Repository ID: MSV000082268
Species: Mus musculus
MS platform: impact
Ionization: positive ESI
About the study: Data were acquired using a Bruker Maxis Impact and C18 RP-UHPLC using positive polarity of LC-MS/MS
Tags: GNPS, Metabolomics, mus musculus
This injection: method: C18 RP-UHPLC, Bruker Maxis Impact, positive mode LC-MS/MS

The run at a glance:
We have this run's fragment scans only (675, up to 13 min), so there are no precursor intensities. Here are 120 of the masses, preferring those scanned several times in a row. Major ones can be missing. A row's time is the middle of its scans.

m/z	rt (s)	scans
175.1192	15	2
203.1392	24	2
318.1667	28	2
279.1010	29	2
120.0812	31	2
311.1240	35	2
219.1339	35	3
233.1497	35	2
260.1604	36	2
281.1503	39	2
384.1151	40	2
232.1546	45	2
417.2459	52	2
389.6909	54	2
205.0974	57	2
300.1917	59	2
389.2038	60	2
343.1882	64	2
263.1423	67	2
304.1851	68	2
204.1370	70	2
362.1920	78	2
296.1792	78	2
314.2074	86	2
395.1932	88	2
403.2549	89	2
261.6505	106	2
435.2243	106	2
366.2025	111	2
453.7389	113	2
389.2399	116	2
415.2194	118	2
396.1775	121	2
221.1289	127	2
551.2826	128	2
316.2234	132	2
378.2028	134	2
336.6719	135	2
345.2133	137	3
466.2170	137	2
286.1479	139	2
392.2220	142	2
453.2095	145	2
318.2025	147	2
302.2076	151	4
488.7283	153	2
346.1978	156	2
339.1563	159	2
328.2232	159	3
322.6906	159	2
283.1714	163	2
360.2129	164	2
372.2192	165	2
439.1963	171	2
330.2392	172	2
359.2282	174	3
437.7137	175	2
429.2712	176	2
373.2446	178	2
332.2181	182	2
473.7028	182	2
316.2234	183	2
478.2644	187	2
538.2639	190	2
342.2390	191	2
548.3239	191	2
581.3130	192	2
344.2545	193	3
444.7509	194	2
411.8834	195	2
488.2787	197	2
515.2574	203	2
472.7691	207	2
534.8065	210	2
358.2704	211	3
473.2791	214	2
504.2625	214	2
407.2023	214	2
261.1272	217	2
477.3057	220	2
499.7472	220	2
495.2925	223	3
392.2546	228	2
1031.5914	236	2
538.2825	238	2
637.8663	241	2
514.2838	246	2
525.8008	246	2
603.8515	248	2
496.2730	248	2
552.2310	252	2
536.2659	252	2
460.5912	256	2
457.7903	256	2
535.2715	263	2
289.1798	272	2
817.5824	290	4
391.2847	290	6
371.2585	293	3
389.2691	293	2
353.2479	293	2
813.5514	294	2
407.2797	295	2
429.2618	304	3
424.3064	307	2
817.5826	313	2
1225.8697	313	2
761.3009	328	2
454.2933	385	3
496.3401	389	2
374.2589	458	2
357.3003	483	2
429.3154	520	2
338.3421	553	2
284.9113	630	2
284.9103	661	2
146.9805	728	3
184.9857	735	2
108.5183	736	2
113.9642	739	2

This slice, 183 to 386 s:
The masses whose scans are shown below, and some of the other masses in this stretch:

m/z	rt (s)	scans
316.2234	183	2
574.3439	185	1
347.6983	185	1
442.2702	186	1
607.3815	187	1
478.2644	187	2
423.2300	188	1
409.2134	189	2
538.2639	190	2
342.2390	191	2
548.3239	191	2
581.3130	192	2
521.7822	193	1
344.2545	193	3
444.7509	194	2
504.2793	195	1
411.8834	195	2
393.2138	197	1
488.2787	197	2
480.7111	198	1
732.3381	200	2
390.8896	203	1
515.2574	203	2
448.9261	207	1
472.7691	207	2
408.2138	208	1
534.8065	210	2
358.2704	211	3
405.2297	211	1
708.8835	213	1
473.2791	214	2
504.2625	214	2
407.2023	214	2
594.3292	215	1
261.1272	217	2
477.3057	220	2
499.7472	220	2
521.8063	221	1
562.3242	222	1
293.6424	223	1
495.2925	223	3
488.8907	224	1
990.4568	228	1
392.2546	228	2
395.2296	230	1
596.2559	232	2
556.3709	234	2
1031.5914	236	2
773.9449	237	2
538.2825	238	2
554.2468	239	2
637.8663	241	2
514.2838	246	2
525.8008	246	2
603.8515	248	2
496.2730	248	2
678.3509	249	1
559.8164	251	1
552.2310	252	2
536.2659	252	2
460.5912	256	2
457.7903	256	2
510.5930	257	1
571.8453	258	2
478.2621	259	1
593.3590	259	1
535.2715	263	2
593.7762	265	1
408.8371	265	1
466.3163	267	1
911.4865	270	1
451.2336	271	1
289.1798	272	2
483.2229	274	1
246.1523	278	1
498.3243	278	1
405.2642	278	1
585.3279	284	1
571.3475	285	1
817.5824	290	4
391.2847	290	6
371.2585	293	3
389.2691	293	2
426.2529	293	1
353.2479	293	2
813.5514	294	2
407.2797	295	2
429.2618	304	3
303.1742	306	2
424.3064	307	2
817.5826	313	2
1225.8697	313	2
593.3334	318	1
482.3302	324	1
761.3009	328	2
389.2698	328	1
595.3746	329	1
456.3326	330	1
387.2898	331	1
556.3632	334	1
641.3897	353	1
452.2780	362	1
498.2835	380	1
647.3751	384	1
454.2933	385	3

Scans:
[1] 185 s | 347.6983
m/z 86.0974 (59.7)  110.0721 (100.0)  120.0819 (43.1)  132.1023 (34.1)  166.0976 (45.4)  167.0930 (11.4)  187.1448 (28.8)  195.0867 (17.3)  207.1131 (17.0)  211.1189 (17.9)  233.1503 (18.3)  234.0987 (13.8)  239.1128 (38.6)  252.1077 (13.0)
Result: Small ions: 132.1023 C6H14NO2+. No confident formula. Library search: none.

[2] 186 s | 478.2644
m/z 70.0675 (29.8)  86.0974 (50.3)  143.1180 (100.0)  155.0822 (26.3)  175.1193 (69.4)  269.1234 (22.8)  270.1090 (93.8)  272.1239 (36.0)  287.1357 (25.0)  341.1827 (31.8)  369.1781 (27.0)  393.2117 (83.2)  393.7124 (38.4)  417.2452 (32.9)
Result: Ion C21H37N5NaO6+, likely [M+Na]+ of C21H37N5O6; structure open. Another ion of the same compound would help confirm this. (p = 0.83).
Annotated peaks:
  393.2117: C17H30N4NaO5+ (loss of C4H7NO)
  341.1827: C15H25N4O5+
  287.1357: C11H19N4O5+
  272.1239: C11H18N3O5+
  270.1090: C11H16N3O5+
  269.1234: C9H18N4NaO4+
  175.1193: C6H15N4O2+
  155.0822: C7H11N2O2+
  143.1180: C7H15N2O+
  86.0974: C5H12N+

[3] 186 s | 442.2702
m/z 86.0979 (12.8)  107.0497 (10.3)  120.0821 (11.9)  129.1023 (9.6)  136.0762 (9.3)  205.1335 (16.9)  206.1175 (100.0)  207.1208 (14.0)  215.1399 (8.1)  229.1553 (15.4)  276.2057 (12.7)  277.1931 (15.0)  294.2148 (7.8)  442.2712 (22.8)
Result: Ion C25H36N3O4+, likely [M+H]+ of C25H35N3O4; structure open. (p = 0.82).
Annotated peaks:
  442.2712: precursor
  229.1553: C11H21N2O3+
  215.1399: C10H19N2O3+
  206.1175: C12H16NO2+
  205.1335: C12H17N2O+
  107.0497: C7H7O+
Ranked candidates for C25H35N3O4 [M+H]+:
  NCCCCN(CCCNC(=O)CCc1ccc(O)cc1)C(=O)CCc1ccc(O)cc1 (in silico) 13%
  O=C(CCc1ccc(O)cc1)NCCCCNCCCNC(=O)CCc1ccc(O)cc1 (in silico) 5%
  none of these 82%

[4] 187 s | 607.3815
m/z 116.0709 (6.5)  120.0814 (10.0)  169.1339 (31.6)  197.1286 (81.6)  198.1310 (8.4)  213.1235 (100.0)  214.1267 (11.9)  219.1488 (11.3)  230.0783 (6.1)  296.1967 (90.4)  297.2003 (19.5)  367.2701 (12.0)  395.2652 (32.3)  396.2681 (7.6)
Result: Tentatively CC(C)C(NC(=O)C1CCCN1)C(=O)NC(C(=O)NC(C(=O)N1CCCC1C(=O)N1CCCC1C(=O)O)C(C)C)C(C)C or a related isomer (C30H50N6O7, [M+H]+). (p = 0.64). Class: Polypeptides.
Annotated peaks:
  395.2652: C20H35N4O4+
  296.1967: C15H26N3O3+
  230.0783: C8H12N3O5+
  219.1488: C13H19N2O+
  213.1235: C10H17N2O3+
  197.1286: C10H17N2O2+
  169.1339: C9H17N2O+
  116.0709: C5H10NO2+

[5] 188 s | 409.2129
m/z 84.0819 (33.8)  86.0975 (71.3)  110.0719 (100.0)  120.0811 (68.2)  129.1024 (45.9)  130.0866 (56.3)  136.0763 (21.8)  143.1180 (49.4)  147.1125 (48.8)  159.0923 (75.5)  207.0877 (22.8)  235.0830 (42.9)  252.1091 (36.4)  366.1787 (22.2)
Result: Small ions: 159.0923 C10H11N2+, 143.1180 C7H15N2O+, 130.0866 C6H12NO2+, 110.0719 C5H8N3+. Often a marker: 159.0923 (tryptophan immonium), 110.0719 (histidine immonium); isomers are possible. No confident formula. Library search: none.

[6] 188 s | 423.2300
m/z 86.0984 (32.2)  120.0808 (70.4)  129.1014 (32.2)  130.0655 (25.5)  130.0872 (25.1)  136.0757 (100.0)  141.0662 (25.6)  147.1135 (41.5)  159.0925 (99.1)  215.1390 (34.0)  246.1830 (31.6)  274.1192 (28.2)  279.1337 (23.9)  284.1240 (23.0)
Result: Small ions: 159.0925 C10H11N2+, 147.1135 C6H15N2O2+, 141.0662 C6H9N2O2+, 130.0655 C9H8N+. Often a marker: 159.0925 (tryptophan immonium), 130.0655 (indole methylene); isomers are possible. No confident formula. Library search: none.

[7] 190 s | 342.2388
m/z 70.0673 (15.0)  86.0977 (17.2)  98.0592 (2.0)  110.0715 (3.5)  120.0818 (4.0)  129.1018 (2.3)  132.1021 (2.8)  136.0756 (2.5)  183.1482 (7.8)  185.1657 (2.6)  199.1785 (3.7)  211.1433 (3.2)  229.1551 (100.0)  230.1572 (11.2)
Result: Ion C17H32N3O4+, likely [M+H]+ of C17H31N3O4; structure open. A better scan would help confirm this. (p = 0.76).
Annotated peaks:
  229.1551: C11H21N2O3+
Ranked candidates for C17H31N3O4 [M+H]+:
  diprotin A, CCC(C)C(N)C(=O)N1CCCC1C(=O)NC(C(=O)O)C(C)CC 20%
  Leu-Pro-Ile, CCC(C)C(NC(=O)C1CCCN1C(=O)C(N)CC(C)C)C(=O)O 7%
  Ile-Pro-Leu, CCC(C)C(N)C(=O)N1CCCC1C(=O)NC(CC(C)C)C(=O)O 5%
  CCC(C)C(N)C(=O)N1CCCC1C(=O)NC(C(=O)O)C(C)(C)C 5%
  none of these 63%

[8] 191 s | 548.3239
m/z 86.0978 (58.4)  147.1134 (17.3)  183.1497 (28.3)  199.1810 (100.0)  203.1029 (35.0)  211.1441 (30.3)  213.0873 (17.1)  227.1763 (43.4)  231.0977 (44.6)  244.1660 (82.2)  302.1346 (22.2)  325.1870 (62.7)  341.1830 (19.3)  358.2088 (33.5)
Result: Ion formula probably C27H50NO8S+. The call may need more than this one scan. Some main peaks are unassigned, so the spectrum may be mixed.

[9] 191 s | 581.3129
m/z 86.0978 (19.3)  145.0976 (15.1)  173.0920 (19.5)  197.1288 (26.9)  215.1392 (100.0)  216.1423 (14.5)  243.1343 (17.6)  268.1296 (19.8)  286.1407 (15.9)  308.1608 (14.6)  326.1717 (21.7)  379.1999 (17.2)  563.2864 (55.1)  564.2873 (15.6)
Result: Small ions: 173.0920 C7H13N2O3+, 145.0976 C6H13N2O2+. No confident formula. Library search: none.

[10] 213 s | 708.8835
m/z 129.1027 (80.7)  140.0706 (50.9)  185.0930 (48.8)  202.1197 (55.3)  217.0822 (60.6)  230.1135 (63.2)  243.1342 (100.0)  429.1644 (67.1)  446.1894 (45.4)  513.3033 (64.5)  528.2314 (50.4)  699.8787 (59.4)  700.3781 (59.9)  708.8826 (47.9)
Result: Small ions: 140.0706 C7H10NO2+. No confident formula. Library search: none.

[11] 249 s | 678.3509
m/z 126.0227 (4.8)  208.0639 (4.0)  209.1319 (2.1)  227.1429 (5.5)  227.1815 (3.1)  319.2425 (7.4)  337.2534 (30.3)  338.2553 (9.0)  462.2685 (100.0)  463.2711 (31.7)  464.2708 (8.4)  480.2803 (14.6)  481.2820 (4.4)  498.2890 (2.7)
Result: Ion C32H56NO12S+, likely [M+H]+ of C32H55NO12S; structure open.

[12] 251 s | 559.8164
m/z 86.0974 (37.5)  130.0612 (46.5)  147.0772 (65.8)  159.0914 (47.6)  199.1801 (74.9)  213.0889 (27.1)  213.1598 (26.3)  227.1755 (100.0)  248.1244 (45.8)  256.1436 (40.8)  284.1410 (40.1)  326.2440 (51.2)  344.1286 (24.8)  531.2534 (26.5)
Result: Small ions: 159.0914 C10H11N2+, 147.0772 C5H11N2O3+. Often a marker: 159.0914 (tryptophan immonium); isomers are possible. No confident formula. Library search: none.

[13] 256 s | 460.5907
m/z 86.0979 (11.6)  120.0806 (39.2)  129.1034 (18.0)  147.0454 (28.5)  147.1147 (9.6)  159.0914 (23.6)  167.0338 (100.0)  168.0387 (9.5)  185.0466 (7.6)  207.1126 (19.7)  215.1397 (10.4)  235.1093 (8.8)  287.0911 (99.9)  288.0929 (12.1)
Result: No confident formula. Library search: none.

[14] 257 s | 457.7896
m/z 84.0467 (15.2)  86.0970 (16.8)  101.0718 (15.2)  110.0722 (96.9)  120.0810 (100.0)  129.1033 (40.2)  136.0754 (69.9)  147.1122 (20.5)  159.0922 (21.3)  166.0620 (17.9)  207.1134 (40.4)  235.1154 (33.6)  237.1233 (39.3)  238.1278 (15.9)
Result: Small ions: 159.0922 C10H11N2+, 86.0970 C5H12N+. Often a marker: 159.0922 (tryptophan immonium), 86.0970 (leucine or isoleucine immonium); isomers are possible. No confident formula. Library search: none.

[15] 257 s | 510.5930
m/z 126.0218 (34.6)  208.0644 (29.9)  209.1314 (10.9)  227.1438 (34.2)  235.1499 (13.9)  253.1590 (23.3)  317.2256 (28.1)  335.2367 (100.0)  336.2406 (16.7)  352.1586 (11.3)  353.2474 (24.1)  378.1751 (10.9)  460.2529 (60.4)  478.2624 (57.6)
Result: No confident formula. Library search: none.

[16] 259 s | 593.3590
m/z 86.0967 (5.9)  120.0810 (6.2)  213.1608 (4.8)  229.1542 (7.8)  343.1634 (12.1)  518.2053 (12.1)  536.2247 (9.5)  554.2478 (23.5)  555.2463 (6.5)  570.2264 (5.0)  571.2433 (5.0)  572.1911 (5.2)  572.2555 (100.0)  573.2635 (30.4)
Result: Small ions: 86.0967 C5H12N+. No confident formula. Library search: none.

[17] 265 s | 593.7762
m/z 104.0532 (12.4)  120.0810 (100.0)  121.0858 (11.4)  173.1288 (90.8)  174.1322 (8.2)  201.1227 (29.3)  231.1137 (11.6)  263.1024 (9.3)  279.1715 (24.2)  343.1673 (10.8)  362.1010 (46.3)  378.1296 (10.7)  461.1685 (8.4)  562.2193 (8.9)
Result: Small ions: 173.1288 C8H17N2O2+. No confident formula. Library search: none.

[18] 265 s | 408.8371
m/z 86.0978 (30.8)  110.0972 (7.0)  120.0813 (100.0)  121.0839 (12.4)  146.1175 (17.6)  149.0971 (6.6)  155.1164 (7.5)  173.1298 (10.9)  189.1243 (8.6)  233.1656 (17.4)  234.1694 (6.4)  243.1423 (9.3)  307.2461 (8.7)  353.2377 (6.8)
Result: Small ions: 146.1175 C7H16NO2+, 110.0972 C7H12N+. No confident formula. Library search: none.

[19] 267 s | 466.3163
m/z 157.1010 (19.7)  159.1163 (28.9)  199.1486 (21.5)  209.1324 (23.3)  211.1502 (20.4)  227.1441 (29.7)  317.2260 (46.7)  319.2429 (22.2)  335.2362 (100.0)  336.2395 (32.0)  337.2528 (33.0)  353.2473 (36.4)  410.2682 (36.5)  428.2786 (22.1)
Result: Composition C26H44NO6+; not identified further. (p = 0.99). Class: Steroids and steroid derivatives.
Annotated peaks:
  410.2682: C23H38O6+•
  353.2473: C24H33O2+
  337.2528: C24H33O+
  319.2429: C24H31+
  317.2260: C24H29+
  227.1441: C16H19O+
  209.1324: C16H17+
  199.1486: C15H19+
  159.1163: C12H15+
  157.1010: C12H13+

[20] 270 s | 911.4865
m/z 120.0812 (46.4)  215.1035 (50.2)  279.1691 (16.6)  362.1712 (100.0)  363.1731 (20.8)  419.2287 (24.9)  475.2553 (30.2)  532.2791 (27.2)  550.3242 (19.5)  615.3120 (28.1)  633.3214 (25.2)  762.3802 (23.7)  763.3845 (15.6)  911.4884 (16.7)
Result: Ion C45H67N8O12+, likely [M+H]+ of C45H66N8O12; structure open. (p = 0.73).
Annotated peaks:
  911.4884: precursor
  763.3845: C43H51N6O7+
  762.3802: C36H54N6O12+•
  633.3214: C25H45N8O11+
  362.1712: C18H24N3O5+
  279.1691: C11H19N8O+

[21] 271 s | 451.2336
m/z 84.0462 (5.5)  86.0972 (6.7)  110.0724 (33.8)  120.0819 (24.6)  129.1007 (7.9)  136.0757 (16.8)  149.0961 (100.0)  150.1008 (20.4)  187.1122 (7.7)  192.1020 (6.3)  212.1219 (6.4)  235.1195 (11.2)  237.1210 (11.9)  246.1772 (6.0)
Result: Small ions: 149.0961 C10H13O+. No confident formula. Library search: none.

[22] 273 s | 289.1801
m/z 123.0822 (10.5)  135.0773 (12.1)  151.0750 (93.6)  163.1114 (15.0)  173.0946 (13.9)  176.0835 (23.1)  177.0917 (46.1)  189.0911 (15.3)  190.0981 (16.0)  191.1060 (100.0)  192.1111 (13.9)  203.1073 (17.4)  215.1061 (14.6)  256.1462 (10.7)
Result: Ion C18H25O3+, likely [M+H]+ of C18H24O3; structure open. (p = 0.86).
Annotated peaks:
  256.1462: C17H20O2+•
  215.1061: C14H15O2+ (loss of C4H10O)
  203.1073: C13H15O2+ (loss of C5H10O)
  189.0911: C12H13O2+
  177.0917: C11H13O2+
  176.0835: C11H12O2+•
  163.1114: C11H15O+
  151.0750: C9H11O2+

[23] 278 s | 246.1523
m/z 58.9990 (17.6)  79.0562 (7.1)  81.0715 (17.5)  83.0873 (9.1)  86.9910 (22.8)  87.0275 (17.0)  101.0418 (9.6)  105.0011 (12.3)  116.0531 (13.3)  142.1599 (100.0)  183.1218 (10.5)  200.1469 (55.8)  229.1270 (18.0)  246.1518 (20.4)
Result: Tentatively 2-octyl-1,3-thiazolidine-4-carboxylic acid, CCCCCCCCC1NC(C(=O)O)CS1 (C12H23NO2S, [M+H]+). (p = 0.65). Class: Carboxylic acids and derivatives. A better scan would help confirm this.
Annotated peaks:
  246.1518: precursor
  229.1270: C12H21O2S+ (loss of NH3)
  200.1469: C11H22NS+ (loss of CH2O2)
  142.1599: C9H20N+
  116.0531: C5H10NS+
  105.0011: C3H5O2S+
  101.0418: C5H9S+
  86.9910: C3H3OS+
Ranked candidates for C12H23NO2S [M+H]+:
  2-octyl-1,3-thiazolidine-4-carboxylic acid, CCCCCCCCC1NC(C(=O)O)CS1 65%
  none of these 35%

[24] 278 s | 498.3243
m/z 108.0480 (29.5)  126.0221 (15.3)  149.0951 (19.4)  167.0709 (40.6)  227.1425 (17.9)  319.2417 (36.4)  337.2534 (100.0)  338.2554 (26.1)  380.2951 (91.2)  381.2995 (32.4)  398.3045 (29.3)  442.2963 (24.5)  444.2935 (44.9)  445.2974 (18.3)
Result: Tentatively CC(CCC(=O)NCCS(C)=O)C1CCC2C3C(O)CC4CC(O)CCC4(C)C3CC(O)C12C (C27H47NO5S, [M+H]+). (p = 0.54).
Annotated peaks:
  444.2935: C27H42NO2S+ (loss of 3 H2O)
  380.2951: C26H38NO+
  337.2534: C24H33O+
  319.2417: C24H31+
  167.0709: C9H11O3+
  126.0221: C2H8NO3S+
  108.0480: C3H10NOS+
Ranked candidates for C27H47NO5S [M+H]+:
  CC(CCC(=O)NCCS(C)=O)C1CCC2C3C(O)CC4CC(O)CCC4(C)C3CC(O)C12C 54%
  none of these 46%

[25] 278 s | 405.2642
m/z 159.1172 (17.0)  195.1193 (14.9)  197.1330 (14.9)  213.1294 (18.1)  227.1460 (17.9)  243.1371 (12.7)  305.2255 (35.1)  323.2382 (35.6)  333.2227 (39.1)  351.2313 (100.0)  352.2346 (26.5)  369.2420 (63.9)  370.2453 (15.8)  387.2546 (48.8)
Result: Ion C24H37O5+, likely [M+H]+ of C24H36O5; structure open.

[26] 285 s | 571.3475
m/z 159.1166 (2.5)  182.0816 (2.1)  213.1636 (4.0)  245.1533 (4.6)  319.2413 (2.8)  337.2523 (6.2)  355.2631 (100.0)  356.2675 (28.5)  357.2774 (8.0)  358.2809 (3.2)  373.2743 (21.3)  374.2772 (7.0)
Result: Composition C30H51O10+; not identified further. Some main peaks are unassigned, so the spectrum may be mixed.

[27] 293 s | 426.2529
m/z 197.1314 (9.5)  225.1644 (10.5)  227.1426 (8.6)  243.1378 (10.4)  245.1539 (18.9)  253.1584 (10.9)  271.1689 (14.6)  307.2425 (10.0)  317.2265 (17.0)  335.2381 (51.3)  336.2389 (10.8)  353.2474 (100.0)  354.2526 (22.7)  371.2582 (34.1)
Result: No confident formula. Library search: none.

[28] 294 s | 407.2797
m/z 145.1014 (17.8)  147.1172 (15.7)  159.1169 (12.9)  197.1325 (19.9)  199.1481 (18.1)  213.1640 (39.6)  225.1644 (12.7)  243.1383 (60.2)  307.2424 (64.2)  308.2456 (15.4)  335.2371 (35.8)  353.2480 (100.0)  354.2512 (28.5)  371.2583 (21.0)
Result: C24H38O5, seen as [M+H]+. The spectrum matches 3-alpha-7-beta-12-keto, CC(CCC(=O)O)C1CCC2C3C(O)CC4CC(O)CCC4(C)C3CC(=O)C12C (MSI level 2).
Annotated peaks:
  371.2583: C24H35O3+ (loss of 2 H2O)
  353.2480: C24H33O2+ (loss of 3 H2O)
  335.2371: C24H31O+
  307.2424: C23H31+
  213.1640: C16H21+
  199.1481: C15H19+
  197.1325: C15H17+
  159.1169: C12H15+
  147.1172: C11H15+
  145.1014: C11H13+

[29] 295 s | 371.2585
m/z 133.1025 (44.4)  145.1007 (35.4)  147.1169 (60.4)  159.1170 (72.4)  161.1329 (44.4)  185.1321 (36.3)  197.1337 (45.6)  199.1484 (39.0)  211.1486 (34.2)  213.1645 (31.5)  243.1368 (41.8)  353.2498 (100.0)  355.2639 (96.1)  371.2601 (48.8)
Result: Comes out with scan 28, and the two masses fit one molecule, C24H38O5, as [M+H]+ there and [M+H-2H2O]+ here. So this ion is probably C24H35O3+.
Annotated peaks:
  371.2601: precursor
  213.1645: C16H21+
  211.1486: C16H19+
  199.1484: C15H19+
  197.1337: C15H17+
  185.1321: C14H17+
  161.1329: C12H17+
  159.1170: C12H15+
  147.1169: C11H15+
  145.1007: C11H13+

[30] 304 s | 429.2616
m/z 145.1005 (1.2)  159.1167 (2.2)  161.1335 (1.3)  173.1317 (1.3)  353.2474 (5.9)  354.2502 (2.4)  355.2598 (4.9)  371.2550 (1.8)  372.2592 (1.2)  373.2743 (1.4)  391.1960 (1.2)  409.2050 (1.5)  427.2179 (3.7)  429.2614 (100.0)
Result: Composition C24H38NaO5+; not identified further.

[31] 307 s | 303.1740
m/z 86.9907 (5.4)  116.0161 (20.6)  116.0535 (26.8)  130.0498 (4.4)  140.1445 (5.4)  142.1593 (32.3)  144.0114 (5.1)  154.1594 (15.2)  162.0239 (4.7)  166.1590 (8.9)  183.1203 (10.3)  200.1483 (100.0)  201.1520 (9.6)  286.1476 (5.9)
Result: Composition C14H27N2O3S+; not identified further. (p = 0.98). Class: Carboxylic acids and derivatives.
Annotated peaks:
  286.1476: C14H24NO3S+ (loss of NH3)
  183.1203: C11H19S+
  166.1590: C11H20N+
  154.1594: C10H20N+
  144.0114: C5H6NO2S+
  142.1593: C9H20N+
  140.1445: C9H18N+
  130.0498: C5H8NO3+
  116.0535: C5H10NS+
  116.0161: C4H6NOS+
  86.9907: C3H3OS+

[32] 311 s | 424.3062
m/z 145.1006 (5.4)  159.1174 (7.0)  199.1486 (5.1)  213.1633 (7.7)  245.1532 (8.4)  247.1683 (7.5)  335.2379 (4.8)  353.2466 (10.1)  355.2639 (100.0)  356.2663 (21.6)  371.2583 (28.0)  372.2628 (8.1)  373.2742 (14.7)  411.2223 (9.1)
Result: Ion formula probably C24H42NO5+.

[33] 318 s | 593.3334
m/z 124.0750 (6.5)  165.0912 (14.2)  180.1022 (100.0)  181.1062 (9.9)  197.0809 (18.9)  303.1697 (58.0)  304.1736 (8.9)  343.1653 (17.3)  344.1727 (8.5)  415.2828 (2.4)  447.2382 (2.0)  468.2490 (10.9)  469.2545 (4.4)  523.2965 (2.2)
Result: Tentatively Urobilinogen, CCC1=C(C)C(Cc2[nH]c(Cc3[nH]c(CC4NC(=O)C(C)=C4CC)c(C)c3CCC(=O)O)c(CCC(=O)O)c2C)NC1=O (C33H44N4O6, [M+H]+). (p = 0.63).
Annotated peaks:
  468.2490: C26H34N3O5+
  343.1653: C19H23N2O4+
  197.0809: C10H13O4+
  180.1022: C10H14NO2+
  165.0912: C10H13O2+
  124.0750: C7H10NO+
Ranked candidates for C33H44N4O6 [M+H]+:
  Urobilinogen, CCC1=C(C)C(Cc2[nH]c(Cc3[nH]c(CC4NC(=O)C(C)=C4CC)c(C)c3CCC(=O)O)c(CCC(=O)O)c2C)NC1=O 63%
  CCC1=C(C)C(Cc2[nH]c(Cc3[nH]c(CC4NC(=O)C(CC)=C4C)c(C)c3CCC(=O)O)c(CCC(=O)O)c2C)NC1=O 6%
  none of these 31%

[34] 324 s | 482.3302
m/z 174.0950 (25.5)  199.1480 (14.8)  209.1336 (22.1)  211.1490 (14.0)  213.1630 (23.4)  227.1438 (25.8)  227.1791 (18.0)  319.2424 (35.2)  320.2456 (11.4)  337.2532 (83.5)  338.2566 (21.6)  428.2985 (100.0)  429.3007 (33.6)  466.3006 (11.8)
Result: Tentatively CSCCNC(=O)CCC(C)C1CCC2C3C(O)CC4CC(O)CCC4(C)C3CC(O)C12C (C27H47NO4S, [M+H]+). (p = 0.52).
Annotated peaks:
  466.3006: C26H44NO4S+ (loss of CH4)
  428.2985: C27H42NOS+ (loss of 3 H2O)
  337.2532: C24H33O+
  319.2424: C24H31+
  227.1791: C17H23+
  227.1438: C16H19O+
  211.1490: C16H19+
  209.1336: C16H17+
  199.1480: C15H19+
  174.0950: C8H16NOS+
Ranked candidates for C27H47NO4S [M+H]+:
  CSCCNC(=O)CCC(C)C1CCC2C3C(O)CC4CC(O)CCC4(C)C3CC(O)C12C 52%
  CSCCNC(=O)CCC(C)C1CCC2C3C(O)C(O)C4CC(O)CCC4(C)C3CCC12C 9%
  none of these 39%

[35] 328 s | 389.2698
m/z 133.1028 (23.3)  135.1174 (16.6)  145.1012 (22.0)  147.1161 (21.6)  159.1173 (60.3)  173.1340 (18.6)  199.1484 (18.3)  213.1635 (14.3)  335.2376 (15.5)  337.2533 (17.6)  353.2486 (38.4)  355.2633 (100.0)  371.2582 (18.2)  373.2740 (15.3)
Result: Composition C24H37O4+; not identified further. (p = 0.99). Class: Steroids and steroid derivatives.
Annotated peaks:
  371.2582: C24H35O3+ (loss of H2O)
  353.2486: C24H33O2+ (loss of 2 H2O)
  335.2376: C24H31O+ (loss of 3 H2O)
  213.1635: C16H21+
  199.1484: C15H19+
  159.1173: C12H15+
  145.1012: C11H13+
  135.1174: C10H15+

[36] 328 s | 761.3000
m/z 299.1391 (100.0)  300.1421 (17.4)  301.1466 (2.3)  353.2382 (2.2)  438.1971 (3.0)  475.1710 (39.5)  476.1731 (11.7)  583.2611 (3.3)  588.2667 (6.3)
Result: Tentatively Bilirubin glucuronide, C=CC1=C(C)C(=Cc2[nH]c(Cc3[nH]c(C=C4NC(=O)C(C)=C4C=C)c(C)c3CCC(=O)O)c(CCC(=O)OC3OC(C(=O)O)C(O)C(O)C3O)c2C)NC1=O or a related isomer (C39H44N4O12, [M+H]+). (p = 0.52). Class: Tetrapyrroles and derivatives.
Annotated peaks:
  475.1710: C23H27N2O9+
  299.1391: C17H19N2O3+
Ranked candidates for C39H44N4O12 [M+H]+:
  Bilirubin glucuronide, C=CC1=C(C)C(=Cc2[nH]c(Cc3[nH]c(C=C4NC(=O)C(C)=C4C=C)c(C)c3CCC(=O)O)c(CCC(=O)OC3OC(C(=O)O)C(O)C(O)C3O)c2C)NC1=O 23%
  mono(glucosyluronic acid)bilirubin, C=CC1=C(C)C(=Cc2[nH]c(Cc3[nH]c(C=C4NC(=O)C(C)=C4C=C)c(C)c3CCC(=O)OC3OC(C(=O)O)C(O)C(O)C3O)c(CCC(=O)O)c2C)NC1=O 21%
  C=CC1=C(C)C(=Cc2[nH]c(Cc3[nH]c(C=C4NC(=O)C(C)=C4C=C)c(C)c3CCC(=O)O)c(CCC(=O)OC3C(O)C(O)OC(C(=O)O)C3O)c2C)NC1=O 3%
  C=CC1=C(C)C(=Cc2[nH]c(Cc3[nH]c(C=C4NC(=O)C(C)=C4C=C)c(C)c3CCC(=O)O)c(CCC(=O)OC3C(O)OC(C(=O)O)C(O)C3O)c2C)NC1=O 3%
  none of these 50%

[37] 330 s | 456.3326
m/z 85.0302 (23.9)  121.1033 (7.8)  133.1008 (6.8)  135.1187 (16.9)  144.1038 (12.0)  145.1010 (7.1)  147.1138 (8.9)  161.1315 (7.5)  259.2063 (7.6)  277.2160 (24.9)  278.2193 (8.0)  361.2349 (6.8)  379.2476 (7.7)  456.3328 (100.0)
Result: Composition C25H46NO6+; not identified further. A better scan would help confirm this.

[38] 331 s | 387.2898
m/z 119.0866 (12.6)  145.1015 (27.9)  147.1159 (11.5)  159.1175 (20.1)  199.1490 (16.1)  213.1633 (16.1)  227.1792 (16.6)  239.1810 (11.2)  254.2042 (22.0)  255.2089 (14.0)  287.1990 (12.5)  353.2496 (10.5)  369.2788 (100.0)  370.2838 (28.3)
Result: Likely Cholic Acid, Methyl Ester, COC(=O)CCC(C)C1CCC2C3C(O)CC4CC(O)CCC4(C)C3CC(O)C12C (C25H42O5, [M+H-2H2O]+). (p = 0.89).
Annotated peaks:
  369.2788: C25H37O2+ (loss of H2O)
  254.2042: C19H26+•
  227.1792: C17H23+
  213.1633: C16H21+
  199.1490: C15H19+
  159.1175: C12H15+
  145.1015: C11H13+
  119.0866: C9H11+
Ranked candidates for C25H42O5 [M+H-2H2O]+:
  Cholic Acid, Methyl Ester, COC(=O)CCC(C)C1CCC2C3C(O)CC4CC(O)CCC4(C)C3CC(O)C12C 89%
  none of these 11%

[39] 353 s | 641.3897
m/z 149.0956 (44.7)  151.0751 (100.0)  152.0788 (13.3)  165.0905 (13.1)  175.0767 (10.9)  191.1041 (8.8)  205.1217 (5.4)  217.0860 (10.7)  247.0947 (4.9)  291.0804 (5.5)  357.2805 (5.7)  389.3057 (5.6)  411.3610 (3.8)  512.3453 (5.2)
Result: Ion formula probably C34H57O11+. Another ion of the same compound would help confirm this. (p = 0.82).
Annotated peaks:
  389.3057: C25H41O3+
  357.2805: C24H37O2+
  217.0860: C13H13O3+
  175.0767: C11H11O2+
  165.0905: C10H13O2+
  151.0751: C9H11O2+
  149.0956: C10H13O+

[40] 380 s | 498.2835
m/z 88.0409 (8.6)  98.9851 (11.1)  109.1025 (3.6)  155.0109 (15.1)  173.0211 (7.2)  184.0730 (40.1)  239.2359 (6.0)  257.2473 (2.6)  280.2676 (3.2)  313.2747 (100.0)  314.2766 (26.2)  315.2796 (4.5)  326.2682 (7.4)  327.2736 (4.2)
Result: Likely the lipid LPS 16:0 (C22H44NO9P, [M+H]+). (p = 0.74).
Annotated peaks:
  313.2747: C19H37O3+
  184.0730: C5H15NO4P+
  173.0211: C3H10O6P+
  155.0109: C3H8O5P+
  98.9851: H4O4P+

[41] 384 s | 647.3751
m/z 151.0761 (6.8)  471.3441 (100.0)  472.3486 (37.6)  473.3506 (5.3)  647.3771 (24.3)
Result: Ion C34H56NaO10+, likely [M+Na]+ of C34H56O10; structure open. (p = 0.87).
Annotated peaks:
  647.3771: precursor
  471.3441: C28H48NaO4+
  151.0761: C9H11O2+

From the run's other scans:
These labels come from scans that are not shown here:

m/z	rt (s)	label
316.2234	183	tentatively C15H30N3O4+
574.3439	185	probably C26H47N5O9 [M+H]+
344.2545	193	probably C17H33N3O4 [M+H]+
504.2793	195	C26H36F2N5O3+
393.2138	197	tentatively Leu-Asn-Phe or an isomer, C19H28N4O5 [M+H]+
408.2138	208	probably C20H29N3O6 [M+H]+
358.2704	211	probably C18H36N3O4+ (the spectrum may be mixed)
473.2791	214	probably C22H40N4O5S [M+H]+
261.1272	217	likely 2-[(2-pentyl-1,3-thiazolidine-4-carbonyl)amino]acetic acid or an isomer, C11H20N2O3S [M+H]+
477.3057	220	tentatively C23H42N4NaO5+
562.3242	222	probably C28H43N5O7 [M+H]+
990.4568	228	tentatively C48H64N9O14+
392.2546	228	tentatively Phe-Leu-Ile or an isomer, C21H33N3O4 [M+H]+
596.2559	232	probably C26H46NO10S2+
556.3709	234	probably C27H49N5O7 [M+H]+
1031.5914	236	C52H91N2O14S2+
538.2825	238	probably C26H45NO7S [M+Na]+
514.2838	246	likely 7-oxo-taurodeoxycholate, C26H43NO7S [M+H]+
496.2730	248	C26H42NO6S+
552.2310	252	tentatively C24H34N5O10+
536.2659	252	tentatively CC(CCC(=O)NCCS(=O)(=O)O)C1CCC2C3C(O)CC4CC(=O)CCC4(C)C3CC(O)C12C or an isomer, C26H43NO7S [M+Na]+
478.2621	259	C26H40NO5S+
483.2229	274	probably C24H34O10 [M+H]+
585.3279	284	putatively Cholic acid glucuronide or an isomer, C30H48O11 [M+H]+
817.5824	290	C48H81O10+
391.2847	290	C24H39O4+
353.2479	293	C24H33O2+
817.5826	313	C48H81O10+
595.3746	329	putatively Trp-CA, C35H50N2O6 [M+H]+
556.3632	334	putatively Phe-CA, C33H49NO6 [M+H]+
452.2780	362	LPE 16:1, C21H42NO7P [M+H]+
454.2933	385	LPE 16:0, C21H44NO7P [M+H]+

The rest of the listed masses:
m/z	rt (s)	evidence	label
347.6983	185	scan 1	unknown
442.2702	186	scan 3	probably C25H35N3O4 [M+H]+
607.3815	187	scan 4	tentatively CC(C)C(NC(=O)C1CCCN1)C(=O)NC(C(=O)NC(C(=O)N1CCCC1C(=O)N1CCCC1C(=O)O)C(C)C)C(C)C or an isomer, C30H50N6O7 [M+H]+
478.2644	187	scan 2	probably C21H37N5O6 [M+Na]+
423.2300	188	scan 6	unknown
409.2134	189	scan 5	unknown
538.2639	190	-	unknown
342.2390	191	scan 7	probably C17H31N3O4 [M+H]+
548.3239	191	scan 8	tentatively C27H50NO8S+ (the spectrum may be mixed)
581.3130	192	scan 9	unknown
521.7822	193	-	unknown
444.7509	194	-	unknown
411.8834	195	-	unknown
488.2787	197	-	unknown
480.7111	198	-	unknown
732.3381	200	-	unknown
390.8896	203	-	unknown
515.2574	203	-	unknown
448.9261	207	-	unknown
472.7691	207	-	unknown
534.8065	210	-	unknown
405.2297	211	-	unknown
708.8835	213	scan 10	unknown
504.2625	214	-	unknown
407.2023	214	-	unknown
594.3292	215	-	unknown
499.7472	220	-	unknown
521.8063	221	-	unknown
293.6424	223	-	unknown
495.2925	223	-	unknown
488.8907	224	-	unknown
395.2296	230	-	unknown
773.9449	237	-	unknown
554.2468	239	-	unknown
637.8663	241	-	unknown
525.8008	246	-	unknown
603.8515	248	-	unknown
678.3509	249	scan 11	probably C32H55NO12S [M+H]+
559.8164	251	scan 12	unknown
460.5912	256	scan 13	unknown
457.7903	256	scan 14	unknown
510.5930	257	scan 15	unknown
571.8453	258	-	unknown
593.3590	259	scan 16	unknown
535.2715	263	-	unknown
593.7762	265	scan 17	unknown
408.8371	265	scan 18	unknown
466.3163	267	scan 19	C26H44NO6+
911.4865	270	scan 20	probably C45H66N8O12 [M+H]+
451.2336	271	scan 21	unknown
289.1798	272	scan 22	probably C18H24O3 [M+H]+
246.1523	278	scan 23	tentatively 2-octyl-1,3-thiazolidine-4-carboxylic acid, C12H23NO2S [M+H]+
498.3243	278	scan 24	tentatively CC(CCC(=O)NCCS(C)=O)C1CCC2C3C(O)CC4CC(O)CCC4(C)C3CC(O)C12C, C27H47NO5S [M+H]+
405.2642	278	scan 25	probably C24H36O5 [M+H]+
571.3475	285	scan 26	probably C30H51O10+ (the spectrum may be mixed)
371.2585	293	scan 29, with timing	probably [M+H-2H2O]+ of the molecule that gives 407.2797 (putatively 3-alpha-7-beta-12-keto)
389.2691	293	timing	probably [M+H-H2O]+ of the molecule that gives 407.2797 (putatively 3-alpha-7-beta-12-keto)
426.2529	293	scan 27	unknown
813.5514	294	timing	probably [2M+H]+ of the molecule that gives 407.2797 (putatively 3-alpha-7-beta-12-keto)
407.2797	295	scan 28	putatively 3-alpha-7-beta-12-keto, C24H38O5 [M+H]+
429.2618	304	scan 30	probably C24H38NaO5+
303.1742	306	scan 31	C14H27N2O3S+
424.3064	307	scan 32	tentatively C24H42NO5+
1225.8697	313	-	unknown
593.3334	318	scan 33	tentatively Urobilinogen, C33H44N4O6 [M+H]+
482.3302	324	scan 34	tentatively CSCCNC(=O)CCC(C)C1CCC2C3C(O)CC4CC(O)CCC4(C)C3CC(O)C12C, C27H47NO4S [M+H]+
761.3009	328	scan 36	tentatively Bilirubin glucuronide or an isomer, C39H44N4O12 [M+H]+
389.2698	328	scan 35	C24H37O4+
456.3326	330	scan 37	probably C25H46NO6+
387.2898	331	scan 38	likely Cholic Acid, Methyl Ester, C25H42O5 [M+H-2H2O]+
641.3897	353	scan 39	tentatively C34H57O11+
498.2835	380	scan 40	likely LPS 16:0, C22H44NO9P [M+H]+
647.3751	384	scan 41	probably C34H56O10 [M+Na]+

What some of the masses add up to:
- At 295 s, 4 masses probably come from one molecule, putatively 3-alpha-7-beta-12-keto (C24H38O5): 407.2797 [M+H]+, 389.2691 [M+H-H2O]+, 371.2585 [M+H-2H2O]+ and 813.5514 [2M+H]+.